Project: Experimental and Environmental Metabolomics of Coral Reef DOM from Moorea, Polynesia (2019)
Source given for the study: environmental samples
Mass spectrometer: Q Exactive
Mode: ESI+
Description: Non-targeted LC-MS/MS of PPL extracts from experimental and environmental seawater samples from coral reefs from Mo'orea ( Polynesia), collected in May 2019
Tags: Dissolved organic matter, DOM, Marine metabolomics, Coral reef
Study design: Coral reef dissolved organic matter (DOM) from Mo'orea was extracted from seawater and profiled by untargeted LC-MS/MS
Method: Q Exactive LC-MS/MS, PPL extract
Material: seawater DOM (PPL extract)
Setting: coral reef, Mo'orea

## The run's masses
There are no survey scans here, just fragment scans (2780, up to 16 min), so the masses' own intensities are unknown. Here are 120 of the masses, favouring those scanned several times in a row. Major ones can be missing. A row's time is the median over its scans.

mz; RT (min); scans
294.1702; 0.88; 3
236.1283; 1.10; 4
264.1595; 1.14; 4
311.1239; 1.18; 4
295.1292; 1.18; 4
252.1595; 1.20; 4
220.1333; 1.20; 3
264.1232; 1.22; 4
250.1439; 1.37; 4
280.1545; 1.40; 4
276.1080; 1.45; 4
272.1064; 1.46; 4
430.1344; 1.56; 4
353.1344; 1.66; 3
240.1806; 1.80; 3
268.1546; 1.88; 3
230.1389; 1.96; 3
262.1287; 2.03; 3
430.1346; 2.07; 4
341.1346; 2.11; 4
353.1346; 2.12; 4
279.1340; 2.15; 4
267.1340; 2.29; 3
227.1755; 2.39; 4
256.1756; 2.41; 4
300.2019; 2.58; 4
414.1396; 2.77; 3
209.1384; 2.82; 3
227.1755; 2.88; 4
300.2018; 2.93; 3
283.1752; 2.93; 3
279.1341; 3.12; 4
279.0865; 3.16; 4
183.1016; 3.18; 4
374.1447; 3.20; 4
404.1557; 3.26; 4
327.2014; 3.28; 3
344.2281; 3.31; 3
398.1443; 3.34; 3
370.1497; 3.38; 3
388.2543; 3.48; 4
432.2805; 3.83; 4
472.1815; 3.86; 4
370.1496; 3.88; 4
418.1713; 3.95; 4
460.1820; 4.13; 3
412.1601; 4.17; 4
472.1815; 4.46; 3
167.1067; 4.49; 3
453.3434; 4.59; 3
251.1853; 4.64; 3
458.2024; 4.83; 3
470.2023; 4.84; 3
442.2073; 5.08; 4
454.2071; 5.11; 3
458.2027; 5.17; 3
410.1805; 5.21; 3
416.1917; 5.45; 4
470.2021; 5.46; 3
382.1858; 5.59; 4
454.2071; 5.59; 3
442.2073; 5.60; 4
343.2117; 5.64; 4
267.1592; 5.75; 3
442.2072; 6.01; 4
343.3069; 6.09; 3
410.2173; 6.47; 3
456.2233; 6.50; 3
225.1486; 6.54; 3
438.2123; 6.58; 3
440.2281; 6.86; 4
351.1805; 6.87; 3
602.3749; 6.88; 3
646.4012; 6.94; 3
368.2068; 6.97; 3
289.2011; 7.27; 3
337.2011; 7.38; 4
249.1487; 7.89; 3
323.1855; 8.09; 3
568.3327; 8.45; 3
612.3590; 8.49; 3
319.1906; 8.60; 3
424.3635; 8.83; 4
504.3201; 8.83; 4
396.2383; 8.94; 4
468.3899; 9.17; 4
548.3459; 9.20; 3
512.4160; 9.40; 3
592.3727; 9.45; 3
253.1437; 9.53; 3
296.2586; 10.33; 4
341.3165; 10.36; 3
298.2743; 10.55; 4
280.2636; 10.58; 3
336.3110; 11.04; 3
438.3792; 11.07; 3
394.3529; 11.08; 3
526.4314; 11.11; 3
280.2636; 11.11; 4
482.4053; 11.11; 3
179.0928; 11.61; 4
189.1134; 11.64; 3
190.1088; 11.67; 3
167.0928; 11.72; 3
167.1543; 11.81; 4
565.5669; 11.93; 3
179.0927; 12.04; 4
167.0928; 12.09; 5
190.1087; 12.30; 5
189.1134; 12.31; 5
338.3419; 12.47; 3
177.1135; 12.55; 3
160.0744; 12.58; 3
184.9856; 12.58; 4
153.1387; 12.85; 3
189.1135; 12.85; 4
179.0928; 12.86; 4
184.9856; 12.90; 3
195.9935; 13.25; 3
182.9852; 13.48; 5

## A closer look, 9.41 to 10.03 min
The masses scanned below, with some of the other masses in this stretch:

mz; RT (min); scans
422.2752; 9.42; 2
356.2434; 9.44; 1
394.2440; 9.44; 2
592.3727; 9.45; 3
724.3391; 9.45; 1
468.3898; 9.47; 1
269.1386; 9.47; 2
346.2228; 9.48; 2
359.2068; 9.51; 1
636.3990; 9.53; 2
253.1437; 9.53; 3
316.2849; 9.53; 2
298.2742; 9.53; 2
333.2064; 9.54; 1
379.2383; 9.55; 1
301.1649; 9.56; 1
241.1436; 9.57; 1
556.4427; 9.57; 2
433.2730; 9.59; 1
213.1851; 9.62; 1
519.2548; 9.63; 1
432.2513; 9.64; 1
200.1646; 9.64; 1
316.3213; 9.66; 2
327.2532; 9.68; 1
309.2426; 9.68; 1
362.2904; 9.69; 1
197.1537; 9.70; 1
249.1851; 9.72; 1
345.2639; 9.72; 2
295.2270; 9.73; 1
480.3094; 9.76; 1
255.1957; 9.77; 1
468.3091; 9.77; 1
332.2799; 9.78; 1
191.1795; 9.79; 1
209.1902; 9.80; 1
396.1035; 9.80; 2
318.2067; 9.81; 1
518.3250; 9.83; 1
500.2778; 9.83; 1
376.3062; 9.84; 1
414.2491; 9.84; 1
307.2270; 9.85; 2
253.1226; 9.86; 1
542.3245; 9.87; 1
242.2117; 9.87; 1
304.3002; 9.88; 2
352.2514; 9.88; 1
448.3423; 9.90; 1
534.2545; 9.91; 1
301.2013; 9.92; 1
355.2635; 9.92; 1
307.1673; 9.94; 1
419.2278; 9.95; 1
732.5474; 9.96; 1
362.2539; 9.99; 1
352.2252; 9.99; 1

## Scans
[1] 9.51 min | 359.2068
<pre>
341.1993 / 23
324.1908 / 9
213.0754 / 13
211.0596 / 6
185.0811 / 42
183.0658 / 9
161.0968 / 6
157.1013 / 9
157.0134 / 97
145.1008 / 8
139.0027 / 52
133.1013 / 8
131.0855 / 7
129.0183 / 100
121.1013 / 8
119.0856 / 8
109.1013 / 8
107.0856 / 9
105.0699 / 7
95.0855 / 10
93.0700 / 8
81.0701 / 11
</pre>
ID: Ion formula C18H31O7+; adduct and structure open.
Fragment ions: 81.0701: C6H9+; 93.0700: C7H9+; 95.0855: C7H11+; 105.0699: C8H9+; 107.0856: C8H11+; 109.1013: C8H13+; 119.0856: C9H11+; 121.1013: C9H13+; 129.0183: C5H5O4+; 131.0855: C10H11+; 133.1013: C10H13+; 145.1008: C11H13+; 157.0134: C6H5O5+; 157.1013: C12H13+; 161.0968: C11H13O+; 183.0658: C9H11O4+; 185.0811: C9H13O4+; 213.0754: C10H13O5+

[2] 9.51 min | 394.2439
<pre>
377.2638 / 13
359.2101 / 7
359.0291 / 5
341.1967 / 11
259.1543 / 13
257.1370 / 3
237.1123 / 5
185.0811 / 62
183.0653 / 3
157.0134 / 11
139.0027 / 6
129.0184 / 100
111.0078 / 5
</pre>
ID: Likely formula C18H32O8 ([M+NH4]+, ion C18H36NO8+).
Fragment ions: 111.0078: C5H3O3+; 129.0184: C5H5O4+; 157.0134: C6H5O5+; 185.0811: C9H13O4+; 259.1543: C13H23O5+; 341.1967: C18H29O6+ (2 H2O + NH3 lost)

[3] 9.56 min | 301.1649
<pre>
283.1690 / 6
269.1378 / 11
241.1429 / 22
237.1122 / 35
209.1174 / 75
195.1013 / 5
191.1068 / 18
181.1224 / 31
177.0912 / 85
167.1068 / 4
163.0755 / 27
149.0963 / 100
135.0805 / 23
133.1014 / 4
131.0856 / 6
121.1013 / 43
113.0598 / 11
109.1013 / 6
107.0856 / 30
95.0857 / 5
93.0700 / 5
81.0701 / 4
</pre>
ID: Likely formula C15H24O6 ([M+H]+, ion C15H25O6+).
Fragment ions: 81.0701: C6H9+; 93.0700: C7H9+; 95.0857: C7H11+; 107.0856: C8H11+; 109.1013: C8H13+; 113.0598: C6H9O2+; 121.1013: C9H13+; 131.0856: C10H11+; 133.1014: C10H13+; 135.0805: C9H11O+; 149.0963: C10H13O+; 163.0755: C10H11O2+; 167.1068: C10H15O2+; 181.1224: C11H17O2+; 191.1068: C12H15O2+; 195.1013: C11H15O3+; 209.1174: C12H17O3+ (C3H8O3 lost); 237.1122: C13H17O4+; 241.1429: C13H21O4+ (C2H4O2 lost); 269.1378: C14H21O5+ (CH4O lost)

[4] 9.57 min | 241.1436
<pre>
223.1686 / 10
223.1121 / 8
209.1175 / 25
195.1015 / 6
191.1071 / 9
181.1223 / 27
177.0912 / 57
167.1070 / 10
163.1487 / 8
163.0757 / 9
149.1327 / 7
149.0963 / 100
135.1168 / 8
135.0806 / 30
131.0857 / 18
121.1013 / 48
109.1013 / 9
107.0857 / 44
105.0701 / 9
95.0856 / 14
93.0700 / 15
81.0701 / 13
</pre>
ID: Ion formula C13H21O4+; adduct and structure open.
Fragment ions: 81.0701: C6H9+; 93.0700: C7H9+; 95.0856: C7H11+; 105.0701: C8H9+; 107.0857: C8H11+; 109.1013: C8H13+; 121.1013: C9H13+; 131.0857: C10H11+; 135.0806: C9H11O+; 135.1168: C10H15+; 149.0963: C10H13O+ (C3H8O3 lost); 149.1327: C11H17+ (C2H4O4 lost); 163.0757: C10H11O2+; 163.1487: C12H19+ (CH2O4 lost); 167.1070: C10H15O2+ (C3H6O2 lost); 177.0912: C11H13O2+; 181.1223: C11H17O2+ (C2H4O2 lost); 191.1071: C12H15O2+; 195.1015: C11H15O3+ (C2H6O lost); 209.1175: C12H17O3+ (CH4O lost)

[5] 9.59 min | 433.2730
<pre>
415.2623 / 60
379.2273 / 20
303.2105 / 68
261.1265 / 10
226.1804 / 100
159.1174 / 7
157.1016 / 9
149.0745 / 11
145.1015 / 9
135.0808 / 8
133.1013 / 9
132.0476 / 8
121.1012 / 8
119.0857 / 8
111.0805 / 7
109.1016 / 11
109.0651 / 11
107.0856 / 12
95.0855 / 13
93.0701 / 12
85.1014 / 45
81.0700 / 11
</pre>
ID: Likely formula C21H40N2O5S ([M+H]+, ion C21H41N2O5S+).
Fragment ions: 81.0700: C6H9+; 85.1014: C6H13+; 93.0701: C7H9+; 95.0855: C7H11+; 107.0856: C8H11+; 109.0651: C7H9O+; 109.1016: C8H13+; 111.0805: C7H11O+; 119.0857: C9H11+; 121.1012: C9H13+; 132.0476: C5H10NOS+; 133.1013: C10H13+; 135.0808: C9H11O+; 145.1015: C11H13+; 149.0745: C5H13N2OS+; 157.1016: C12H13+; 159.1174: C12H15+; 226.1804: C13H24NO2+; 261.1265: C11H21N2O3S+; 303.2105: C15H31N2O2S+; 379.2273: C17H35N2O5S+ (C4H6 lost); 415.2623: C21H39N2O4S+ (H2O lost)

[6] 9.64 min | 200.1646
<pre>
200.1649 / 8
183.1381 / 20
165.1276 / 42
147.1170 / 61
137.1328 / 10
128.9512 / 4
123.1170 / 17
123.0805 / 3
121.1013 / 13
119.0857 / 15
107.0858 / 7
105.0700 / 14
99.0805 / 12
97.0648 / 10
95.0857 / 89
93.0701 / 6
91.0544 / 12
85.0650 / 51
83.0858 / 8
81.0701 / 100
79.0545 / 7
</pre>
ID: Ion formula C11H22NO2+; adduct and structure open.
Fragment ions: 79.0545: C6H7+; 81.0701: C6H9+; 83.0858: C6H11+; 85.0650: C5H9O+; 91.0544: C7H7+; 93.0701: C7H9+; 95.0857: C7H11+; 97.0648: C6H9O+; 99.0805: C6H11O+; 105.0700: C8H9+; 107.0858: C8H11+; 119.0857: C9H11+; 121.1013: C9H13+; 123.1170: C9H15+ (C2H7NO2 lost); 137.1328: C10H17+ (CH5NO2 lost); 147.1170: C11H15+ (2 H2O + NH3 lost); 165.1276: C11H17O+ (H2O + NH3 lost); 183.1381: C11H19O2+ (NH3 lost); 200.1649: precursor

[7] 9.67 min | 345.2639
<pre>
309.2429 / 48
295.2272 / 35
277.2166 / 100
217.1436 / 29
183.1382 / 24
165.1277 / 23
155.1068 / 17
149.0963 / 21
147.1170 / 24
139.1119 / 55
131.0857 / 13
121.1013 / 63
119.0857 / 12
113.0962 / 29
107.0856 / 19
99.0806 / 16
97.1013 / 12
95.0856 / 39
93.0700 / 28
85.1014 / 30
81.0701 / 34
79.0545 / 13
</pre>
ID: Tentatively the lipid FA 18:1;O3 methyl ester (C19H36O5, [M+H]+).
Fragment ions: 79.0545: C6H7+; 81.0701: C6H9+; 85.1014: C6H13+; 93.0700: C7H9+; 95.0856: C7H11+; 97.1013: C7H13+; 99.0806: C6H11O+; 107.0856: C8H11+; 113.0962: C7H13O+; 119.0857: C9H11+; 121.1013: C9H13+; 131.0857: C10H11+; 139.1119: C9H15O+; 147.1170: C11H15+; 149.0963: C10H13O+; 155.1068: C9H15O2+; 165.1277: C11H17O+; 183.1382: C11H19O2+; 217.1436: C11H21O4+; 277.2166: C18H29O2+; 295.2272: C18H31O3+; 309.2429: C19H33O3+ (2 H2O lost)

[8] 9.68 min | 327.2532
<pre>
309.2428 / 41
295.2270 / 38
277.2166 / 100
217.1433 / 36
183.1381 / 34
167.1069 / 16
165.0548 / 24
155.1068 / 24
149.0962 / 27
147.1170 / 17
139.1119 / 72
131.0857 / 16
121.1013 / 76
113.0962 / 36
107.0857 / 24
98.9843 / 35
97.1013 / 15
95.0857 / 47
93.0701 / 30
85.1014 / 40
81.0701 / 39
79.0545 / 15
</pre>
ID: Appears at about the same time as scan 7, and together they fit one molecule, C19H36O5, as [M+H]+ there and [M+H-H2O]+ here. So this ion is probably C19H35O4+.
Fragment ions: 79.0545: C6H7+; 81.0701: C6H9+; 85.1014: C6H13+; 93.0701: C7H9+; 95.0857: C7H11+; 97.1013: C7H13+; 107.0857: C8H11+; 113.0962: C7H13O+; 121.1013: C9H13+; 131.0857: C10H11+; 139.1119: C9H15O+; 147.1170: C11H15+; 149.0962: C10H13O+; 155.1068: C9H15O2+; 167.1069: C10H15O2+; 183.1381: C11H19O2+; 217.1433: C11H21O4+; 277.2166: C18H29O2+; 295.2270: C18H31O3+ (CH4O lost); 309.2428: C19H33O3+ (H2O lost)

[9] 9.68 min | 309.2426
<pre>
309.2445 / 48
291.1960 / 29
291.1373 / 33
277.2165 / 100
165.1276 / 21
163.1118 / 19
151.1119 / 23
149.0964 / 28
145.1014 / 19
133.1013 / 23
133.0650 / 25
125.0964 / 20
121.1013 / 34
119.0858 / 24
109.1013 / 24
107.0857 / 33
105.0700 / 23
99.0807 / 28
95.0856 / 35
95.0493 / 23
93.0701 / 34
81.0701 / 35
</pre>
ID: Comes out with scan 7, and together they fit one molecule, C19H36O5, as [M+H]+ there and [M+H-2H2O]+ here. That would make the ion C19H33O3+.
Fragment ions: 81.0701: C6H9+; 93.0701: C7H9+; 95.0493: C6H7O+; 95.0856: C7H11+; 99.0807: C6H11O+; 105.0700: C8H9+; 107.0857: C8H11+; 109.1013: C8H13+; 119.0858: C9H11+; 121.1013: C9H13+; 125.0964: C8H13O+; 133.0650: C9H9O+; 133.1013: C10H13+; 145.1014: C11H13+; 149.0964: C10H13O+; 151.1119: C10H15O+; 163.1118: C11H15O+; 165.1276: C11H17O+; 277.2165: C18H29O2+ (CH4O lost); 309.2445: precursor

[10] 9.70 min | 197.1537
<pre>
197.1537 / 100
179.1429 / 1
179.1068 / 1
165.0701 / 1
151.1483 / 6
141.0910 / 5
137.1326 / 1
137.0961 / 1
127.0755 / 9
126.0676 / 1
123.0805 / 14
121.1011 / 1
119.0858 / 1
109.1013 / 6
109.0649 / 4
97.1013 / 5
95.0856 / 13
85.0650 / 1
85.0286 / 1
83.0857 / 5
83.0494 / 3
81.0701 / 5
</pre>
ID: Ion formula C12H21O2+; adduct and structure open.
Fragment ions: 81.0701: C6H9+; 83.0494: C5H7O+; 83.0857: C6H11+; 85.0286: C4H5O2+; 85.0650: C5H9O+; 95.0856: C7H11+; 97.1013: C7H13+; 109.0649: C7H9O+ (C5H12O lost); 109.1013: C8H13+ (C4H8O2 lost); 119.0858: C9H11+; 121.1011: C9H13+ (C3H8O2 lost); 123.0805: C8H11O+ (C4H10O lost); 127.0755: C7H11O2+ (C5H10 lost); 137.0961: C9H13O+ (C3H8O lost); 137.1326: C10H17+ (C2H4O2 lost); 141.0910: C8H13O2+ (C4H8 lost); 151.1483: C11H19+ (CH2O2 lost); 179.1429: C12H19O+ (H2O lost); 197.1537: precursor

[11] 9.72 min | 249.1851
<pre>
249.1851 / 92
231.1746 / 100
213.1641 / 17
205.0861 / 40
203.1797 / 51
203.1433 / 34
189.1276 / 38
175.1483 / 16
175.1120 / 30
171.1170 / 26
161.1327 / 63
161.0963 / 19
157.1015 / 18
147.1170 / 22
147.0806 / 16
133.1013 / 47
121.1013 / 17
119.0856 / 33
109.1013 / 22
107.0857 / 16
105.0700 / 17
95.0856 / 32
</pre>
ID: Likely formula C16H24O2 ([M+H]+, ion C16H25O2+).
Fragment ions: 95.0856: C7H11+; 105.0700: C8H9+; 107.0857: C8H11+; 109.1013: C8H13+; 119.0856: C9H11+; 121.1013: C9H13+; 133.1013: C10H13+; 147.0806: C10H11O+; 147.1170: C11H15+; 161.0963: C11H13O+ (C5H12O lost); 161.1327: C12H17+ (C4H8O2 lost); 171.1170: C13H15+; 175.1120: C12H15O+ (C4H10O lost); 175.1483: C13H19+ (C3H6O2 lost); 189.1276: C13H17O+ (C3H8O lost); 203.1433: C14H19O+ (C2H6O lost); 203.1797: C15H23+ (CH2O2 lost); 213.1641: C16H21+ (2 H2O lost); 231.1746: C16H23O+ (H2O lost); 249.1851: precursor

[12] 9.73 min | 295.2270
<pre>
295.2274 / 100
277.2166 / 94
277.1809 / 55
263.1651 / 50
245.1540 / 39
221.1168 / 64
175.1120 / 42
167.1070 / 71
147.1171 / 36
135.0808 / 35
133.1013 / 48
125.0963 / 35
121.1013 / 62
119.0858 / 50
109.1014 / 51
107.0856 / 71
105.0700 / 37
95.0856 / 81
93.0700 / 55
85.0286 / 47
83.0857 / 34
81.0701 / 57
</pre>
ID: Ion formula C18H31O3+; adduct and structure open.
Fragment ions: 81.0701: C6H9+; 83.0857: C6H11+; 85.0286: C4H5O2+; 93.0700: C7H9+; 95.0856: C7H11+; 105.0700: C8H9+; 107.0856: C8H11+; 109.1014: C8H13+; 119.0858: C9H11+; 121.1013: C9H13+; 125.0963: C8H13O+; 133.1013: C10H13+; 135.0808: C9H11O+; 147.1171: C11H15+; 167.1070: C10H15O2+; 277.2166: C18H29O2+ (H2O lost); 295.2274: precursor

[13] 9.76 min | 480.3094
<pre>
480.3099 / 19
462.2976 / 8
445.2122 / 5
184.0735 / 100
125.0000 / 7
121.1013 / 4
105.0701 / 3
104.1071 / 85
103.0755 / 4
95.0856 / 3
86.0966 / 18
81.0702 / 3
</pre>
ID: Fragments are those of a lysophosphatidylcholine. Mass fits LPC 15:1, C23H46NO7P, as [M+H]+. Double-bond position and branching are not determined.
Fragment ions: 86.0966: C5H12N+; 104.1071: C5H14NO+; 125.0000: C2H6O4P+; 184.0735: C5H15NO4P+; 462.2976: C23H45NO6P+ (H2O lost); 480.3099: precursor

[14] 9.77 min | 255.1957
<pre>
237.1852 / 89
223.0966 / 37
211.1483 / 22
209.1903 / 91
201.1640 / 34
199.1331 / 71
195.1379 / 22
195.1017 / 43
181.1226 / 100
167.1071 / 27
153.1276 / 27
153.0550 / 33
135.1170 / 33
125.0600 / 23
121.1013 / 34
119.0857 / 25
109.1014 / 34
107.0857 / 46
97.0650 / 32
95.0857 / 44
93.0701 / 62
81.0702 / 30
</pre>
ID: Ion formula C15H27O3+; adduct and structure open.
Fragment ions: 81.0702: C6H9+; 93.0701: C7H9+; 95.0857: C7H11+; 97.0650: C6H9O+; 107.0857: C8H11+; 109.1014: C8H13+; 119.0857: C9H11+; 121.1013: C9H13+; 125.0600: C7H9O2+; 135.1170: C10H15+; 153.1276: C10H17O+; 167.1071: C10H15O2+ (C5H12O lost); 181.1226: C11H17O2+ (C4H10O lost); 195.1379: C12H19O2+ (C3H8O lost); 199.1331: C11H19O3+ (C4H8 lost); 201.1640: C15H21+ (3 H2O lost); 209.1903: C14H25O+ (CH2O2 lost); 237.1852: C15H25O2+ (H2O lost)

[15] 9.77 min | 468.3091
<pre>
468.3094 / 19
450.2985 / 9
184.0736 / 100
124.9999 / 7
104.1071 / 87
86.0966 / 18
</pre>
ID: Lipid: LPC 14:0 (C22H46NO7P, [M+H]+).
Fragment ions: 86.0966: C5H12N+; 104.1071: C5H14NO+; 124.9999: C2H6O4P+; 184.0736: C5H15NO4P+; 450.2985: C22H45NO6P+ (H2O lost); 468.3094: precursor

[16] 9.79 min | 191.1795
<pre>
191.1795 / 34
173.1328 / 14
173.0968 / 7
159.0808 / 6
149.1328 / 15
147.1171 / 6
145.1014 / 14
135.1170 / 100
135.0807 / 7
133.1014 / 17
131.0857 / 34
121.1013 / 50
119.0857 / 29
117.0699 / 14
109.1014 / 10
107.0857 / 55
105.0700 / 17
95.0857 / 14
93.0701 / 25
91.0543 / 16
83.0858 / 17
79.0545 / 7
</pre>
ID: Ion formula C14H23+; adduct and structure open. May be an in-source fragment.
Fragment ions: 79.0545: C6H7+; 83.0858: C6H11+; 91.0543: C7H7+; 93.0701: C7H9+ (C7H14 lost); 95.0857: C7H11+ (C7H12 lost); 105.0700: C8H9+ (C6H14 lost); 107.0857: C8H11+ (C6H12 lost); 109.1014: C8H13+ (C6H10 lost); 119.0857: C9H11+ (C5H12 lost); 121.1013: C9H13+ (C5H10 lost); 133.1014: C10H13+ (C4H10 lost); 135.1170: C10H15+ (C4H8 lost); 147.1171: C11H15+ (C3H8 lost); 149.1328: C11H17+ (C3H6 lost); 191.1795: precursor

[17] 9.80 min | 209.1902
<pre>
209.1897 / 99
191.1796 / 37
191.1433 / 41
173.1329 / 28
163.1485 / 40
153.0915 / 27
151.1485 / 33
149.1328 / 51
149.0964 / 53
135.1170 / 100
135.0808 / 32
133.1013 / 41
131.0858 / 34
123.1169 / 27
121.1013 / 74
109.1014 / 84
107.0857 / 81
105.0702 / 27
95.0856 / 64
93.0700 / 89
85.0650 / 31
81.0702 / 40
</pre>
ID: Ion formula C14H25O+; adduct and structure open.
Fragment ions: 81.0702: C6H9+; 85.0650: C5H9O+; 93.0700: C7H9+; 95.0856: C7H11+; 105.0702: C8H9+; 107.0857: C8H11+; 109.1014: C8H13+; 121.1013: C9H13+ (C5H12O lost); 123.1169: C9H15+ (C5H10O lost); 135.1170: C10H15+ (C4H10O lost); 149.1328: C11H17+ (C3H8O lost); 151.1485: C11H19+ (C3H6O lost); 163.1485: C12H19+ (C2H6O lost); 191.1796: C14H23+ (H2O lost); 209.1897: precursor

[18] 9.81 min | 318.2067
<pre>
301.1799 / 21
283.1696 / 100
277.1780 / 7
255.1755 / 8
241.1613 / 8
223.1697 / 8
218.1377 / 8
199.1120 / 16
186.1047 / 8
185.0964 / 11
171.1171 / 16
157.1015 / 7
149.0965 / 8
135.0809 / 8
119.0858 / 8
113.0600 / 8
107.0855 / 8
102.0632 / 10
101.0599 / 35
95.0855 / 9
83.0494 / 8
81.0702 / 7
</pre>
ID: Ion formula C19H28NO3+; adduct and structure open.
Fragment ions: 81.0702: C6H9+; 83.0494: C5H7O+; 95.0855: C7H11+; 101.0599: C5H9O2+; 107.0855: C8H11+; 113.0600: C6H9O2+; 119.0858: C9H11+; 135.0809: C9H11O+; 149.0965: C10H13O+; 157.1015: C12H13+; 171.1171: C13H15+; 185.0964: C13H13O+; 199.1120: C14H15O+; 223.1697: C14H23O2+ (C5H5NO lost); 255.1755: C18H23O+ (CH5NO2 lost); 283.1696: C19H23O2+ (H2O + NH3 lost); 301.1799: C19H25O3+ (NH3 lost)

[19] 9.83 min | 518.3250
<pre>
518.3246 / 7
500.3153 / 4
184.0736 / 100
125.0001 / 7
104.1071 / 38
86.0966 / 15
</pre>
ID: Fragments are those of a lysophosphatidylcholine. Mass fits LPC 18:3, C26H48NO7P, as [M+H]+. The chain is known only by its carbons and double bonds.
Fragment ions: 86.0966: C5H12N+; 104.1071: C5H14NO+; 125.0001: C2H6O4P+; 184.0736: C5H15NO4P+; 518.3246: precursor

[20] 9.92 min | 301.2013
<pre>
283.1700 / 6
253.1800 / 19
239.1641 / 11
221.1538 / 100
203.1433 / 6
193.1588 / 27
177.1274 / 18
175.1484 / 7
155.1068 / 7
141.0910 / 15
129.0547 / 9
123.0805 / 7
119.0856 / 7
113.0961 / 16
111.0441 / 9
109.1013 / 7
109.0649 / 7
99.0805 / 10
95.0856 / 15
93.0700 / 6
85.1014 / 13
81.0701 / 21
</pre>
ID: Best ion formula, uncertain: C16H29O5+.
Fragment ions: 81.0701: C6H9+; 85.1014: C6H13+; 93.0700: C7H9+; 95.0856: C7H11+; 99.0805: C6H11O+; 109.0649: C7H9O+; 109.1013: C8H13+; 111.0441: C6H7O2+; 113.0961: C7H13O+; 119.0856: C9H11+; 123.0805: C8H11O+; 129.0547: C6H9O3+; 141.0910: C8H13O2+; 155.1068: C9H15O2+; 175.1484: C13H19+; 193.1588: C13H21O+; 203.1433: C14H19O+; 221.1538: C14H21O2+; 239.1641: C14H23O3+ (C2H6O2 lost); 253.1800: C15H25O3+ (CH4O2 lost)

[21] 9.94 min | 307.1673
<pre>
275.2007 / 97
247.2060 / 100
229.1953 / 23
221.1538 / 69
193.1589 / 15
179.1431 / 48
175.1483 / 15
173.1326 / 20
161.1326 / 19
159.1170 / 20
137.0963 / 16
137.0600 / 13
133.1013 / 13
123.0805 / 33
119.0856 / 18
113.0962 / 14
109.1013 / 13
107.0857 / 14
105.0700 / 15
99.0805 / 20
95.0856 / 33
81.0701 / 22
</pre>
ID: Small ions: 173.1326 C13H17+, 161.1326 C12H17+, 159.1170 C12H15+, 137.0963 C9H13O+, 137.0600 C8H9O2+, 133.1013 C10H13+, 123.0805 C8H11O+, 119.0856 C9H11+, 113.0962 C7H13O+, 109.1013 C8H13+, 107.0857 C8H11+, 105.0700 C8H9+, 99.0805 C6H11O+, 95.0856 C7H11+, 81.0701 C6H9+. Formula: undetermined. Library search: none.

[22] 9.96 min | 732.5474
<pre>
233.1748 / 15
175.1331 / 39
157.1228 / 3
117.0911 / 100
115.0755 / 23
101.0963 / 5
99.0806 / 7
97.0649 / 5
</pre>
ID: [M+NH4]+ of C36H74O13, probably PPG (12), CC(O)COC(C)COC(C)COC(C)COC(C)COC(C)COC(C)COC(C)COC(C)COC(C)COC(C)COC(C)CO. Class: Organooxygen compounds.
Possible structures for C36H74O13 [M+NH4]+ (probability): PPG (12), CC(O)COC(C)COC(C)COC(C)COC(C)COC(C)COC(C)COC(C)COC(C)COC(C)COC(C)COC(C)CO: 0.89; other: 0.11
Fragment ions: 97.0649: C6H9O+; 99.0806: C6H11O+; 101.0963: C6H13O+; 115.0755: C6H11O2+; 117.0911: C6H13O2+; 175.1331: C9H19O3+; 233.1748: C12H25O4+

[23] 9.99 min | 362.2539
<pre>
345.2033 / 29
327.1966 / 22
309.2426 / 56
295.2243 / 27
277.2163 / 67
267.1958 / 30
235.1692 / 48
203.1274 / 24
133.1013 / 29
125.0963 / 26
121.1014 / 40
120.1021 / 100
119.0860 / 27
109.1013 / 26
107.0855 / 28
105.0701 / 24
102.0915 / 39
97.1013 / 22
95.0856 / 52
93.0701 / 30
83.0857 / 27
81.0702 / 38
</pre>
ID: Best ion formula, uncertain: C18H36NO6+.
Fragment ions: 81.0702: C6H9+; 83.0857: C6H11+; 93.0701: C7H9+; 95.0856: C7H11+; 97.1013: C7H13+; 105.0701: C8H9+; 107.0855: C8H11+; 109.1013: C8H13+; 119.0860: C9H11+; 121.1014: C9H13+; 125.0963: C8H13O+; 133.1013: C10H13+; 203.1274: C10H19O4+; 235.1692: C15H23O2+; 267.1958: C16H27O3+

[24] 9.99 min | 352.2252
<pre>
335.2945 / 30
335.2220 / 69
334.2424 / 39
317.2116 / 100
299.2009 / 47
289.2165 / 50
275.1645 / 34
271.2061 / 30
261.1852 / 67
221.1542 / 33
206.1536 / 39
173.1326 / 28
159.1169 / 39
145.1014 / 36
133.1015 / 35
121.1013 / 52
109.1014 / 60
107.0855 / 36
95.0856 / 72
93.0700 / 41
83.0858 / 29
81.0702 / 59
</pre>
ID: Small ions: 173.1326 C13H17+, 159.1169 C12H15+, 145.1014 C11H13+, 133.1015 C10H13+, 121.1013 C9H13+, 109.1014 C8H13+, 107.0855 C8H11+, 95.0856 C7H11+, 93.0700 C7H9+, 83.0858 C6H11+, 81.0702 C6H9+. Formula candidates: C16H35NO5P+, score 0.27. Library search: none. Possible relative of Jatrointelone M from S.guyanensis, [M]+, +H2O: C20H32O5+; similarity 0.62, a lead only.

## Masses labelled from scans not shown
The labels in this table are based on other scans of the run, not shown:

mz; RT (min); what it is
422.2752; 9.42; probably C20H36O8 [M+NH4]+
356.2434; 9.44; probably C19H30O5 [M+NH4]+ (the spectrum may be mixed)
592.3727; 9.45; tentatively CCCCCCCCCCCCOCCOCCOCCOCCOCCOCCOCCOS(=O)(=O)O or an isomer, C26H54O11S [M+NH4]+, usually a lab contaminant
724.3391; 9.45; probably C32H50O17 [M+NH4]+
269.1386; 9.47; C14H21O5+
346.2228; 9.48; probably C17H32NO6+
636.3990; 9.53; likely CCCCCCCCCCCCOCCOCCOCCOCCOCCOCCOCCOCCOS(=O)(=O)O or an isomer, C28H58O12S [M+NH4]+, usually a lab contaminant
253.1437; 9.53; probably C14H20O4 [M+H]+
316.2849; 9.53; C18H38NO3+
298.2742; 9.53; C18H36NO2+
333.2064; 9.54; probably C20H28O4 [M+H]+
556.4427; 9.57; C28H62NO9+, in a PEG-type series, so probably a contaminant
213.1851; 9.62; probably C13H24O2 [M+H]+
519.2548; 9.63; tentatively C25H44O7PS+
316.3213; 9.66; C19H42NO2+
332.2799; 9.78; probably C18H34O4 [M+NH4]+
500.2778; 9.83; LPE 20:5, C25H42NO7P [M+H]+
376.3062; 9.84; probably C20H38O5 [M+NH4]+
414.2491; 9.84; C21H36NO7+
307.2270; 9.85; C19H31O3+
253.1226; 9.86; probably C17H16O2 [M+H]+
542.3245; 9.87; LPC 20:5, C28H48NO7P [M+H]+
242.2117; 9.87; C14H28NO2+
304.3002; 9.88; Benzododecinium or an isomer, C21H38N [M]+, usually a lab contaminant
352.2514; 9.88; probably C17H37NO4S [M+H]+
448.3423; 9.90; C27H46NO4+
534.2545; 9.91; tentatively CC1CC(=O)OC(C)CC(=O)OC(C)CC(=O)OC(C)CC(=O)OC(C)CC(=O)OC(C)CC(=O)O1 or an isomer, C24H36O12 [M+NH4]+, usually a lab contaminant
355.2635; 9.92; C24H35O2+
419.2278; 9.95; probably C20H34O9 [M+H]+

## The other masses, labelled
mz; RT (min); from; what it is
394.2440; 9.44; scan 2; probably C18H32O8 [M+NH4]+
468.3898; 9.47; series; likely a PEG-type polymer or detergent, one of a series with steps of C2H4O
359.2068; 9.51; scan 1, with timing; probably [M+H-H2O]+ of the molecule that gives 394.2440 (C18H32O8)
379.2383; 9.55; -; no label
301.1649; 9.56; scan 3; probably C15H24O6 [M+H]+
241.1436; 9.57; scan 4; C13H21O4+
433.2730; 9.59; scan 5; probably C21H40N2O5S [M+H]+
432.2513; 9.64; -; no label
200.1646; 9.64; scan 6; C11H22NO2+
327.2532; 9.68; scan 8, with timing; probably [M+H-H2O]+ of the molecule that gives 345.2639 (tentatively FA 18:1;O3 methyl ester)
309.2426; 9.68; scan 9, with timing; probably [M+H-2H2O]+ of the molecule that gives 345.2639 (tentatively FA 18:1;O3 methyl ester)
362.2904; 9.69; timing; probably [M+NH4]+ of the molecule that gives 345.2639 (tentatively FA 18:1;O3 methyl ester)
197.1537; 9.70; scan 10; C12H21O2+
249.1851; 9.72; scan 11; probably C16H24O2 [M+H]+
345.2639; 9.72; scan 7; tentatively FA 18:1;O3 methyl ester, C19H36O5 [M+H]+
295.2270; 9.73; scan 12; C18H31O3+
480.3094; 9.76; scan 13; LPC 15:1, C23H46NO7P [M+H]+
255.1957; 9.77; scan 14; C15H27O3+
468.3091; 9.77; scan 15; LPC 14:0, C22H46NO7P [M+H]+
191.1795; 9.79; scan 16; C14H23+
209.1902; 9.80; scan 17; C14H25O+
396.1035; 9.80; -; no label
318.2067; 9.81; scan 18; C19H28NO3+
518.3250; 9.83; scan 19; LPC 18:3, C26H48NO7P [M+H]+
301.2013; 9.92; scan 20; tentatively C16H29O5+
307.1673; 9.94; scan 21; no label
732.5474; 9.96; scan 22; likely PPG (12), C36H74O13 [M+NH4]+, usually a lab contaminant
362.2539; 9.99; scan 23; tentatively C18H36NO6+
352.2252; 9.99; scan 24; no label

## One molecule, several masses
- At 9.44 min, 2 masses probably come from one molecule, C18H32O8: 394.2440 [M+NH4]+ and 359.2068 [M+H-H2O]+.
- At 9.72 min, 4 masses probably come from one molecule, tentatively FA 18:1;O3 methyl ester (C19H36O5): 345.2639 [M+H]+, 362.2904 [M+NH4]+, 327.2532 [M+H-H2O]+ and 309.2426 [M+H-2H2O]+.